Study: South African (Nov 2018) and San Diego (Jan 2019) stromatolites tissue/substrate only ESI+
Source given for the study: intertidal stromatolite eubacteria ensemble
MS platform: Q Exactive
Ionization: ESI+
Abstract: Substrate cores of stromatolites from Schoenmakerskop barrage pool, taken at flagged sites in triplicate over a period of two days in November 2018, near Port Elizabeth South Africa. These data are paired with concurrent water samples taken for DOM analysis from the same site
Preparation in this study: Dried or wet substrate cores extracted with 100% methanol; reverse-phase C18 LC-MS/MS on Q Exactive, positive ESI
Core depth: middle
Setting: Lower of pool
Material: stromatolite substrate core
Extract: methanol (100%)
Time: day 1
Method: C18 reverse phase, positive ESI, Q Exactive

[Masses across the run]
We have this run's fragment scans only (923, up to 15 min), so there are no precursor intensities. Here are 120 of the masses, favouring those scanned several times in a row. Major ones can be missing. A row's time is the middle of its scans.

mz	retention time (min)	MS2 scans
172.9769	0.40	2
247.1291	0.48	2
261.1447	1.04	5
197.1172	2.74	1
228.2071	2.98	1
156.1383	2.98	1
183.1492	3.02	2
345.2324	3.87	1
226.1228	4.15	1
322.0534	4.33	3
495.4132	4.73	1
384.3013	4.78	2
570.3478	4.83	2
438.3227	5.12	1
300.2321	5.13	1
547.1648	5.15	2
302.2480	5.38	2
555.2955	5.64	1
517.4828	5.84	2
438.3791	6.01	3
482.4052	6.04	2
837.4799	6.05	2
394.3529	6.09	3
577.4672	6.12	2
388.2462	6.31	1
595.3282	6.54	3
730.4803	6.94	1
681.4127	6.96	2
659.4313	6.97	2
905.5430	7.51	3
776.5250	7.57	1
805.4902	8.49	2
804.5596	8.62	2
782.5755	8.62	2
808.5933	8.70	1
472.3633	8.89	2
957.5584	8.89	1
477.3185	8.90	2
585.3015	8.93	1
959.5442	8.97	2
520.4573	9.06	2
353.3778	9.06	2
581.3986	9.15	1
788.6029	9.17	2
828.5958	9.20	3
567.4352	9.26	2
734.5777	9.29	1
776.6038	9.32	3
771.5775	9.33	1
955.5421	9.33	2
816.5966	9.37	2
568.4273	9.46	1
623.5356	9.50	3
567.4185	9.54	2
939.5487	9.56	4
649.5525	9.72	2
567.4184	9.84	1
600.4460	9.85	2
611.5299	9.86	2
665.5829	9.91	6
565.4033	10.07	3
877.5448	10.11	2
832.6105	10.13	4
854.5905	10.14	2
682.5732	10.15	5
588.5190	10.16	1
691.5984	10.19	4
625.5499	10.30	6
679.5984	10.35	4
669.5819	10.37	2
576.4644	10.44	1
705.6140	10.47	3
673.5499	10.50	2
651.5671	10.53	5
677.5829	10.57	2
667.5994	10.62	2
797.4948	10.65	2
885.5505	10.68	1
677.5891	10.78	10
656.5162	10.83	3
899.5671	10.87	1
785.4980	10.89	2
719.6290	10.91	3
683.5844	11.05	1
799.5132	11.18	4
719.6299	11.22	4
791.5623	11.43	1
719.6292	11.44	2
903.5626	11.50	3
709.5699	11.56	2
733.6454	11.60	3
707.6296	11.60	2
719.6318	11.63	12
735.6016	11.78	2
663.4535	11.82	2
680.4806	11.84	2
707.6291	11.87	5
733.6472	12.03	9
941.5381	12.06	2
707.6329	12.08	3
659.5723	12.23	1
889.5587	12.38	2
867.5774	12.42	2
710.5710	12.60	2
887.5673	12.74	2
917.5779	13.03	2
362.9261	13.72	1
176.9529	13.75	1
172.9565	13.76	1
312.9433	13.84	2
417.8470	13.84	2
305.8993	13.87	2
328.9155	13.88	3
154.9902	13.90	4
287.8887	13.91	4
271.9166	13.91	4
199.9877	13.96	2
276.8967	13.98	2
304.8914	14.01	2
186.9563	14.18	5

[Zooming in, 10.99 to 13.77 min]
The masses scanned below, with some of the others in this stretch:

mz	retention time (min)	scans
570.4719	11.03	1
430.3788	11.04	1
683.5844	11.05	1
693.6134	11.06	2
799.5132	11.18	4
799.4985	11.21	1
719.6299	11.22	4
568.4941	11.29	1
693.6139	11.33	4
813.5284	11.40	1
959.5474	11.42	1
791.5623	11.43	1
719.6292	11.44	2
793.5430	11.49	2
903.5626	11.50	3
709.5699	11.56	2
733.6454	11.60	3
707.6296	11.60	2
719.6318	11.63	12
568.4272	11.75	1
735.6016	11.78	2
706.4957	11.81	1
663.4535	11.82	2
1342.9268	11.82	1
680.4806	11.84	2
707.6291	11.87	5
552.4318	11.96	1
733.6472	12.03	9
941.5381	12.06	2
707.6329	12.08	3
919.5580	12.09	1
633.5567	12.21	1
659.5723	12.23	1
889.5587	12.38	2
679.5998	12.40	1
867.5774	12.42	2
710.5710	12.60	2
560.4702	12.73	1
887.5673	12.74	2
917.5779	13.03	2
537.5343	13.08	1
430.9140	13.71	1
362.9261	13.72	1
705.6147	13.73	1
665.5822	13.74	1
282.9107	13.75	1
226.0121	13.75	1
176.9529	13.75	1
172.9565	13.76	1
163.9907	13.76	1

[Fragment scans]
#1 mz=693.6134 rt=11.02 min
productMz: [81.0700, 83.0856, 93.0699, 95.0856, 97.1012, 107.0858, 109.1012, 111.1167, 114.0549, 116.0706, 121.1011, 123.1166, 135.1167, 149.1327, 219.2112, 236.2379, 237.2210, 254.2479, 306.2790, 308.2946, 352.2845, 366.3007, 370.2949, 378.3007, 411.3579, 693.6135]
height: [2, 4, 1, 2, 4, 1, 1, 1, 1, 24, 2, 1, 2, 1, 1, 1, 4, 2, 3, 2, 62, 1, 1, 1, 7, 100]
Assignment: By mass alone: 116.0706 C5H10NO2+, 97.1012 C7H13+, 83.0856 C6H11+. Ranked ion formulas (unconfirmed): C42H81N2O5+ 0.46.

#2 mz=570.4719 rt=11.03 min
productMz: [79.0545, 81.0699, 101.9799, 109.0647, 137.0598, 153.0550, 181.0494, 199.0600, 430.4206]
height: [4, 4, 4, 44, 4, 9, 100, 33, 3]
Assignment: Likely formula C33H60O6 ([M+NH4]+, ion C33H64NO6+).
Chance of each structure for C33H60O6 [M+NH4]+: tris(2-ethylhexyl) cyclohexane-1,2,4-tricarboxylate, CCCCC(CC)COC(=O)C1CCC(C(=O)OCC(CC)CCCC)C(C(=O)OCC(CC)CCCC)C1 0.19 | tris(2-ethylhexyl) cyclohexane-1,2,3-tricarboxylate, CCCCC(CC)COC(=O)C1CCCC(C(=O)OCC(CC)CCCC)C1C(=O)OCC(CC)CCCC 0.05 | tris(2-ethylhexyl) cyclohexane-1,3,5-tricarboxylate, CCCCC(CC)COC(=O)C1CC(C(=O)OCC(CC)CCCC)CC(C(=O)OCC(CC)CCCC)C1 0.05 | tris(6-methylheptyl) cyclohexane-1,2,4-tricarboxylate, CC(C)CCCCCOC(=O)C1CCC(C(=O)OCCCCCC(C)C)C(C(=O)OCCCCCC(C)C)C1 0.04 | trioctyl cyclohexane-1,2,4-tricarboxylate, CCCCCCCCOC(=O)C1CCC(C(=O)OCCCCCCCC)C(C(=O)OCCCCCCCC)C1 0.04 | other 0.63
Annotated peaks: 109.0647 = C7H9O+ | 137.0598 = C8H9O2+ | 153.0550 = C8H9O3+ | 181.0494 = C9H9O4+ | 199.0600 = C9H11O5+

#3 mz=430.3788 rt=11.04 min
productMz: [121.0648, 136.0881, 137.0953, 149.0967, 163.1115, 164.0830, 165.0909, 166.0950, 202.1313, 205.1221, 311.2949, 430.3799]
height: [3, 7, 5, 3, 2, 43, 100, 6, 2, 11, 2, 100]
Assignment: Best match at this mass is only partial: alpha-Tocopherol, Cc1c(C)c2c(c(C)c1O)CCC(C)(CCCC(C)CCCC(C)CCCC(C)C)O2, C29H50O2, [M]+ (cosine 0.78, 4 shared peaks).

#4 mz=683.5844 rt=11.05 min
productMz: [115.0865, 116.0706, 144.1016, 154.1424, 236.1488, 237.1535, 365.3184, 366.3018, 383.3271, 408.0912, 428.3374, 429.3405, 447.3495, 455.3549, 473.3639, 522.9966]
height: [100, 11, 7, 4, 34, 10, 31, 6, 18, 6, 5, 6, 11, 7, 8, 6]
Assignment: By mass alone: 116.0706 C5H10NO2+, 115.0865 C5H11N2O+.

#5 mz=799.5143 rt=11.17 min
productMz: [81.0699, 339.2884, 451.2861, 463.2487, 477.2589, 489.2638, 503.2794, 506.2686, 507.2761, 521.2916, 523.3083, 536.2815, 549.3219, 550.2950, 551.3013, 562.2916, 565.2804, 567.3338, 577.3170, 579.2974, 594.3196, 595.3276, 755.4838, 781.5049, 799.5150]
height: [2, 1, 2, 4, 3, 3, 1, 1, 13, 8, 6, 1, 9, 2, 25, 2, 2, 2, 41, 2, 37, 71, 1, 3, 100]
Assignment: Tentative composition C51H67N4O4+.
Chance of each structure for C51H66N4O4 [M+H]+: CCCC1=C(C)c2cc3[nH]c(c(C)c4nc(c5c6[nH]c(cc1n2)c(CC)c6C(=O)C5)C(CCC(=O)OCC=C(C)CCC=C(C)CCC=C(C)C)C4C)c(C)c3C(C)O 0.23 | CCC1=C2C=C3N=C(C=C4N=C(C=C5NC(=C6CC(O)=C1C6=N2)C(CCC(=O)OCC=C(C)CCC=C(C)CCC=C(C)C)C5C)C(C)=C4C(C)O)C(C)=C3CC(C)C 0.09 | other 0.68
Annotated peaks: 463.2487 = C30H31N4O+ | 477.2589 = C37H33+ | 489.2638 = C32H33N4O+ | 507.2761 = C32H35N4O2+ | 521.2916 = C33H37N4O2+ | 549.3219 = C35H41N4O2+ | 551.3013 = C34H39N4O3+ | 577.3170 = C36H41N4O3+ | 594.3196 = C36H42N4O4+• | 595.3276 = C36H43N4O4+ | 781.5049 = C51H65N4O3+ (H2O lost) | 799.5150 = C51H67N4O4+ precursor

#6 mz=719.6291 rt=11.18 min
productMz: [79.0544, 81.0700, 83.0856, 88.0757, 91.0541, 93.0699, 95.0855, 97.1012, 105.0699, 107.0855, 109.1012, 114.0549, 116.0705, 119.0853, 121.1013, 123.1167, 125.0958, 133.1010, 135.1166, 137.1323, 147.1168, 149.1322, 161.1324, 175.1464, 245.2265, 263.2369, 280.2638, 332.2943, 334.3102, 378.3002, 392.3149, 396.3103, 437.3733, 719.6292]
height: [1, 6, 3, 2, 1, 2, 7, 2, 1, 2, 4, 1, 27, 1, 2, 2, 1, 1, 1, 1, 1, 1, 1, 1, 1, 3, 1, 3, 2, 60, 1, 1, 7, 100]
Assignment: Tentative composition C44H83N2O5+.
Annotated peaks: 81.0700 = C6H9+ | 83.0856 = C6H11+ | 95.0855 = C7H11+ | 109.1012 = C8H13+ | 116.0705 = C5H10NO2+ | 263.2369 = C18H31O+ | 332.2943 = C22H38NO+ | 378.3002 = C23H40NO3+ | 437.3733 = C26H49N2O3+ | 719.6292 = C44H83N2O5+ precursor

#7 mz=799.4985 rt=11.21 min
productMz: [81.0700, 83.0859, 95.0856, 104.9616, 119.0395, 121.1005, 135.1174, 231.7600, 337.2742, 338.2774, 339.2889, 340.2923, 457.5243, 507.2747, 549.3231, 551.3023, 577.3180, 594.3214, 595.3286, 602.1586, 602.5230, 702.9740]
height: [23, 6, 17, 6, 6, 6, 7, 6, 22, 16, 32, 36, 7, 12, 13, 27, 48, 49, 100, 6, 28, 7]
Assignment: By mass alone: 135.1174 C10H15+, 121.1005 C9H13+, 95.0856 C7H11+, 83.0859 C6H11+, 81.0700 C6H9+.

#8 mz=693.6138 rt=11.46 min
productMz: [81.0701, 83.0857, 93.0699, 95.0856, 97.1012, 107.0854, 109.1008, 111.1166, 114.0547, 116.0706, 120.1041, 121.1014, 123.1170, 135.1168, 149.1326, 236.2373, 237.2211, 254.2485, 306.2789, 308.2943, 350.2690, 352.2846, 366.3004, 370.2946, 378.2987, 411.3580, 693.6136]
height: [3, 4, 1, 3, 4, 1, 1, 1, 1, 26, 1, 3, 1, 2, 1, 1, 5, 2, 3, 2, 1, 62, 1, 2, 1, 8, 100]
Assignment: By mass alone: 116.0706 C5H10NO2+, 97.1012 C7H13+, 95.0856 C7H11+, 83.0857 C6H11+. Ranked ion formulas (unconfirmed): C42H81N2O5+ 0.46.

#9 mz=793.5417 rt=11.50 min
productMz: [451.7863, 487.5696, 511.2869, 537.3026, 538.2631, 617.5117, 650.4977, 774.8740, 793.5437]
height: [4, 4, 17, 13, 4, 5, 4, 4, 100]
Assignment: Tentative composition C43H78NaO11+.
Annotated peaks: 511.2869 = C25H44NaO9+ | 537.3026 = C27H46NaO9+ | 617.5117 = C37H70NaO5+ | 793.5437 = C43H78NaO11+ precursor

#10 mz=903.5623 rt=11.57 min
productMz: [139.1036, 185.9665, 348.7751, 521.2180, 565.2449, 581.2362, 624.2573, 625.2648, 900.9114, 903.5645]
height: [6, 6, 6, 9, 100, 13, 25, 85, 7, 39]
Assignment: [M+H]+ of C55H74N4O7; a weak lead is C=Cc1c(C)c2cc3nc(c4c5nc(cc6[nH]c(cc1[nH]2)c(C)c6CC)C(C)=C5C(=O)OC4(O)C(=O)OC)C(CCC(=O)OCC=C(C)CCCC(C)CCCC(C)CCCC(C)C)C3C or something close to it. A better scan would help confirm this.
Annotated peaks: 521.2180 = C31H29N4O4+ | 565.2449 = C33H33N4O5+ | 581.2362 = C33H33N4O6+ | 624.2573 = C35H36N4O7+• | 625.2648 = C35H37N4O7+ | 903.5645 = C55H75N4O7+ precursor

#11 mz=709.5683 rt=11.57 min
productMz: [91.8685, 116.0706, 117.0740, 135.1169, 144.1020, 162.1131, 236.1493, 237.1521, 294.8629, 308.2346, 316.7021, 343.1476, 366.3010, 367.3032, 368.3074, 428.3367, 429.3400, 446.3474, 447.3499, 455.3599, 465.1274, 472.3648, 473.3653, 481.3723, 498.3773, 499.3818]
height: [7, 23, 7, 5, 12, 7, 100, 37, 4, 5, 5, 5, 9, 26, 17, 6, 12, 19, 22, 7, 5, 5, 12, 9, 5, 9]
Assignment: By mass alone: 162.1131 C7H16NO3+, 144.1020 C7H14NO2+, 116.0706 C5H10NO2+.

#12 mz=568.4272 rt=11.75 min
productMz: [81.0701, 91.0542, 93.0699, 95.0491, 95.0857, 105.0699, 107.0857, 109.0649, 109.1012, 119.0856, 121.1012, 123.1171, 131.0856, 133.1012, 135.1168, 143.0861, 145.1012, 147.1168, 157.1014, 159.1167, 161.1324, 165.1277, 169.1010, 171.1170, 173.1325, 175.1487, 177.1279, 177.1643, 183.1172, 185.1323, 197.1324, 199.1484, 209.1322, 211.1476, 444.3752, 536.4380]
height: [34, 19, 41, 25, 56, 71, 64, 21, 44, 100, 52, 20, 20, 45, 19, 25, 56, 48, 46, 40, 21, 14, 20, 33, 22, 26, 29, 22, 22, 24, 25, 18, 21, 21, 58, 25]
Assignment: By mass alone: 173.1325 C13H17+, 171.1170 C13H15+, 169.1010 C13H13+, 165.1277 C11H17O+, 161.1324 C12H17+, 159.1167 C12H15+, 157.1014 C12H13+, 147.1168 C11H15+, 145.1012 C11H13+, 143.0861 C11H11+, 135.1168 C10H15+, 133.1012 C10H13+, 131.0856 C10H11+, 123.1171 C9H15+, 121.1012 C9H13+, 119.0856 C9H11+, 109.1012 C8H13+, 109.0649 C7H9O+, 107.0857 C8H11+, 105.0699 C8H9+, 95.0857 C7H11+, 95.0491 C6H7O+, 93.0699 C7H9+, 91.0542 C7H7+, 81.0701 C6H9+. Ranked ion formulas (unconfirmed): C36H59NO2P+ 0.12.

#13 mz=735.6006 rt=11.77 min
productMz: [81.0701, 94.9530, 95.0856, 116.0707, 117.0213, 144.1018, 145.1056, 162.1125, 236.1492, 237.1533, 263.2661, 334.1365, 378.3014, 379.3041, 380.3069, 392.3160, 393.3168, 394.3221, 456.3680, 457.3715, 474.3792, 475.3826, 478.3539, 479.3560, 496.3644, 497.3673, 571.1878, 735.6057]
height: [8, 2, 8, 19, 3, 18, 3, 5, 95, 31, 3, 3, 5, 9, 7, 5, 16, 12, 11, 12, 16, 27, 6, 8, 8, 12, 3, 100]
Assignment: By mass alone: 162.1125 C7H16NO3+, 116.0707 C5H10NO2+, 95.0856 C7H11+, 81.0701 C6H9+.

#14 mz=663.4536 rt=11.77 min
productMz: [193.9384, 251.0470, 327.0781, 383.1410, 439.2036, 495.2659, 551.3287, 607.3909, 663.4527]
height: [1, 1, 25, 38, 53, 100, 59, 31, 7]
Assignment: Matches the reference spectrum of Tris(2,4-di-tert-butylphenyl)phosphate. Formula C42H63O4P, ion [M+H]+, structure CC(C)(C)c1ccc(OP(=O)(Oc2ccc(C(C)(C)C)cc2C(C)(C)C)Oc2ccc(C(C)(C)C)cc2C(C)(C)C)c(C(C)(C)C)c1.
Annotated peaks: 383.1410 = C22H24O4P+ | 439.2036 = C26H32O4P+ | 495.2659 = C30H40O4P+ | 551.3287 = C34H48O4P+ | 607.3909 = C38H56O4P+ (C4H8 lost) | 663.4527 = C42H64O4P+ precursor

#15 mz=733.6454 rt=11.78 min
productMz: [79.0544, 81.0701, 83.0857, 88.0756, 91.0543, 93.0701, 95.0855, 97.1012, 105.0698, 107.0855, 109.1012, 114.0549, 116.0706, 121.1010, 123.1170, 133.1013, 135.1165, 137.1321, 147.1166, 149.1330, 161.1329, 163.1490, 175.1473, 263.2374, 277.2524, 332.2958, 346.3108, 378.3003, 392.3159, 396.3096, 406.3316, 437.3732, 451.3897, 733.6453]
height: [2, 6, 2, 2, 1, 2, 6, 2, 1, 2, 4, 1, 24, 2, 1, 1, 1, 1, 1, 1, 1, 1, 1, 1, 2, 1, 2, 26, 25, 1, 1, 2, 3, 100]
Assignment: Tentative composition C45H85N2O5+.
Annotated peaks: 79.0544 = C6H7+ | 81.0701 = C6H9+ | 83.0857 = C6H11+ | 88.0756 = C4H10NO+ | 93.0701 = C7H9+ | 95.0855 = C7H11+ | 97.1012 = C7H13+ | 107.0855 = C8H11+ | 109.1012 = C8H13+ | 116.0706 = C5H10NO2+ | 121.1010 = C9H13+ | 123.1170 = C9H15+ | 133.1013 = C10H13+ | 135.1165 = C10H15+ | 147.1166 = C11H15+ | 263.2374 = C18H31O+ | 277.2524 = C19H33O+ | 332.2958 = C22H38NO+ | 346.3108 = C23H40NO+ | 378.3003 = C23H40NO3+ | 392.3159 = C24H42NO3+ | 437.3732 = C26H49N2O3+ | 451.3897 = C27H51N2O3+ | 733.6453 = C45H85N2O5+ precursor

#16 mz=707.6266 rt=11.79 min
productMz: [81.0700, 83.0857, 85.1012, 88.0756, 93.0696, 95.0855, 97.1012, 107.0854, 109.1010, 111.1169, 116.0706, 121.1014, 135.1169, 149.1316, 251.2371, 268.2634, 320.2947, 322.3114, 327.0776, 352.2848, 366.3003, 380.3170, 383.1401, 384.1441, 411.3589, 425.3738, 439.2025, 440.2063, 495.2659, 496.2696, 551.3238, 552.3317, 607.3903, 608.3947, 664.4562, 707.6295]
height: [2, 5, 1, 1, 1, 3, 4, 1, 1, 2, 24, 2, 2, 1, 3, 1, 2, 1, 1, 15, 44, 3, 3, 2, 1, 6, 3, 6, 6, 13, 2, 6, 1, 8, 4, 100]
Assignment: By mass alone: 135.1169 C10H15+, 121.1014 C9H13+, 116.0706 C5H10NO2+, 97.1012 C7H13+, 95.0855 C7H11+, 83.0857 C6H11+, 81.0700 C6H9+.

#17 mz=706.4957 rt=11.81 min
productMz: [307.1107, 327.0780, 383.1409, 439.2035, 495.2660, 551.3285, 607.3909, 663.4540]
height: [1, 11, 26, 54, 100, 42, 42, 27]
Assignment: Ranked ion formulas (unconfirmed): C44H69NO4P+ 0.09.

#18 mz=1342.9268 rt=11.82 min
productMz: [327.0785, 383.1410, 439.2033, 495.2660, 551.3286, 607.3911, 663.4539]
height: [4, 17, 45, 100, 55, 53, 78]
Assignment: Appears at about the same time as scan 14, and the two masses fit one molecule, C42H63O4P, as [M+H]+ there and [2M+NH4]+ here. That would make the ion C84H130NO8P2+.

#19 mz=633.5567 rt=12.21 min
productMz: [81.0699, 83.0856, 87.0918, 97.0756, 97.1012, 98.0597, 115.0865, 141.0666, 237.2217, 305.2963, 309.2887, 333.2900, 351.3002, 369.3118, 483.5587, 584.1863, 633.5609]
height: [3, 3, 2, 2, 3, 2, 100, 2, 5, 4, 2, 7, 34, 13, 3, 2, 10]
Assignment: Likely formula C39H72N2O4 ([M+H]+, ion C39H73N2O4+).
Chance of each structure for C39H72N2O4 [M+H]+: CCCCCCCCC=CCCCCCCCC(=O)OC(CCCCCCCCCCCCC)CC(=O)NC1CCCNC1=O (in silico) 0.21 | other 0.79
Annotated peaks: 115.0865 = C5H11N2O+ | 237.2217 = C16H29O+ | 333.2900 = C21H37N2O+ | 351.3002 = C21H39N2O2+ | 369.3118 = C21H41N2O3+ | 633.5609 = C39H73N2O4+ precursor

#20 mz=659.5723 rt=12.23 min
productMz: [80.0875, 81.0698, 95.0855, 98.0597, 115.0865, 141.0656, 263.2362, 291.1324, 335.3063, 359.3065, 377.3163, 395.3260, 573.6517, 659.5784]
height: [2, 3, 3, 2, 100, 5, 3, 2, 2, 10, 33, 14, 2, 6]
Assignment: Ranked ion formulas (unconfirmed): C41H75N2O4+ 0.70. Assuming C41H75N2O4+: fragment formulas: 395.3260 C23H43N2O3+, 377.3163 C23H41N2O2+, 359.3065 C23H39N2O+, 141.0656 C6H9N2O2+, 115.0865 C5H11N2O+.

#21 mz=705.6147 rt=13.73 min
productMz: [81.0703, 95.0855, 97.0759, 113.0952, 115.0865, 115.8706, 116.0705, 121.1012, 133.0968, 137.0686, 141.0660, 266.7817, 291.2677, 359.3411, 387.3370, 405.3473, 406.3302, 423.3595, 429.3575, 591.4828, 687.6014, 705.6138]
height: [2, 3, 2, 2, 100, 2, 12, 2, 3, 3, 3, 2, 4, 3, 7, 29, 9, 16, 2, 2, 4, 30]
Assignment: Likely formula C43H80N2O5 ([M+H]+, ion C43H81N2O5+).
Chance of each structure for C43H80N2O5 [M+H]+: CCCCCCCCC=CCCCCCCCC(=O)OC(CCCCCCCC=CCCCCCCCC)CC(=O)NC(CCCN)C(=O)O (in silico) 0.19 | CCCCCCCCC=CCCCCCCCC(=O)OC(C=CCCCCCCCC)CCCCCCCCC(=O)NC(CCCN)C(=O)O 0.06 | other 0.75
Annotated peaks: 115.0865 = C5H11N2O+ | 116.0705 = C5H10NO2+ | 387.3370 = C25H43N2O+ | 405.3473 = C25H45N2O2+ | 406.3302 = C25H44NO3+ | 423.3595 = C25H47N2O3+ | 705.6138 = C43H81N2O5+ precursor

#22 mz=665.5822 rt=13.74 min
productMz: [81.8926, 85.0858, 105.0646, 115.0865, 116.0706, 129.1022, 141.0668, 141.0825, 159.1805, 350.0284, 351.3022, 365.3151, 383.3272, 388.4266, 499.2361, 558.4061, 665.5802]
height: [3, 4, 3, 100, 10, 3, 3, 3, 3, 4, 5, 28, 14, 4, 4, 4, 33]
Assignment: Likely formula C40H76N2O5 ([M+H]+, ion C40H77N2O5+).
Chance of each structure for C40H76N2O5 [M+H]+: CCCCCCCCC=CCCCCCCCC(=O)OC(CCCCCCCCCCCCCC)CC(=O)NC(CCCN)C(=O)O (in silico) 0.18 | CCCCCCCCC=CCCCCCCCC(=O)OC(CCCCCCCC)CCCCCCCC(=O)NC(CCCN)C(=O)O 0.09 | other 0.73
Annotated peaks: 115.0865 = C5H11N2O+ | 116.0706 = C5H10NO2+ | 351.3022 = C21H39N2O2+ | 365.3151 = C22H41N2O2+ | 383.3272 = C22H43N2O3+ | 665.5802 = C40H77N2O5+ precursor

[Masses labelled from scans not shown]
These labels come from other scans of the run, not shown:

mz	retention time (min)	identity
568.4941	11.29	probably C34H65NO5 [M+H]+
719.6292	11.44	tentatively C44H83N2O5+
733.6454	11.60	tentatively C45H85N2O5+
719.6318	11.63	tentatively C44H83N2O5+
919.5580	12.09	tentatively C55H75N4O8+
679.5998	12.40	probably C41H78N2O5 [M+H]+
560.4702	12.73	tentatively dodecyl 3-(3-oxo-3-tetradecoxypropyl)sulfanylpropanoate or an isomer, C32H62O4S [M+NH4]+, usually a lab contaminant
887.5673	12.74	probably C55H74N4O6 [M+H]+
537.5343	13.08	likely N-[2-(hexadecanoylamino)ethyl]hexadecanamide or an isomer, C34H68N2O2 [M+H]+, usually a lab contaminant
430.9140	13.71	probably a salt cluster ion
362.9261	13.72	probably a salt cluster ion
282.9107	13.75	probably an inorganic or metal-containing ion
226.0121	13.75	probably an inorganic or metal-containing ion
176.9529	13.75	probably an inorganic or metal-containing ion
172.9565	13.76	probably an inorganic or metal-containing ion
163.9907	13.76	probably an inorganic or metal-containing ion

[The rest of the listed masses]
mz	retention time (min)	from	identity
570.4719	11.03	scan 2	probably C33H60O6 [M+NH4]+
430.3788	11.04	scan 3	unlabelled
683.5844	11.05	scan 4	unlabelled
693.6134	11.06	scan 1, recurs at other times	unlabelled (perhaps background, or a peak's tail)
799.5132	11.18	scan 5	tentatively C51H67N4O4+
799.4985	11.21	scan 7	unlabelled
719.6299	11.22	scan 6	tentatively C44H83N2O5+
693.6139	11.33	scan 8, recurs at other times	unlabelled (perhaps background, or a peak's tail)
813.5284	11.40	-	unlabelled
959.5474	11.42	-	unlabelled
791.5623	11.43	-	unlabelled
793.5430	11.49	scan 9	tentatively C43H78NaO11+
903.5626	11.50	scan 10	tentatively C=Cc1c(C)c2cc3nc(c4c5nc(cc6[nH]c(cc1[nH]2)c(C)c6CC)C(C)=C5C(=O)OC4(O)C(=O)OC)C(CCC(=O)OCC=C(C)CCCC(C)CCCC(C)CCCC(C)C)C3C or an isomer, C55H74N4O7 [M+H]+
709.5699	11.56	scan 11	unlabelled
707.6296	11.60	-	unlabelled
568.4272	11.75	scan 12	unlabelled
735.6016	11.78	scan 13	unlabelled
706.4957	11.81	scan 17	unlabelled
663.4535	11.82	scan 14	putatively Tris(2,4-di-tert-butylphenyl)phosphate, C42H63O4P [M+H]+, usually a lab contaminant
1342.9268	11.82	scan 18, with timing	probably [2M+NH4]+ of the molecule that gives 663.4535 (putatively Tris(2,4-di-tert-butylphenyl)phosphate), usually a lab contaminant
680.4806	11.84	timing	probably [M+NH4]+ of the molecule that gives 663.4535 (putatively Tris(2,4-di-tert-butylphenyl)phosphate), usually a lab contaminant
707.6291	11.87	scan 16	unlabelled
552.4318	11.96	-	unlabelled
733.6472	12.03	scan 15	tentatively C45H85N2O5+
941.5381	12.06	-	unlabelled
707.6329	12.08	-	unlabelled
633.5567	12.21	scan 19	probably C39H72N2O4 [M+H]+
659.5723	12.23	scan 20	unlabelled
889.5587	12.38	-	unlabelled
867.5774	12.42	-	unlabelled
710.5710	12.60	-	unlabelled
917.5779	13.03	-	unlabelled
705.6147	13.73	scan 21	probably C43H80N2O5 [M+H]+
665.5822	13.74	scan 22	probably C40H76N2O5 [M+H]+

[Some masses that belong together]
- At 11.82 min, 3 masses probably come from one molecule, putatively Tris(2,4-di-tert-butylphenyl)phosphate (C42H63O4P), usually a lab contaminant: 663.4535 [M+H]+, 680.4806 [M+NH4]+ and 1342.9268 [2M+NH4]+.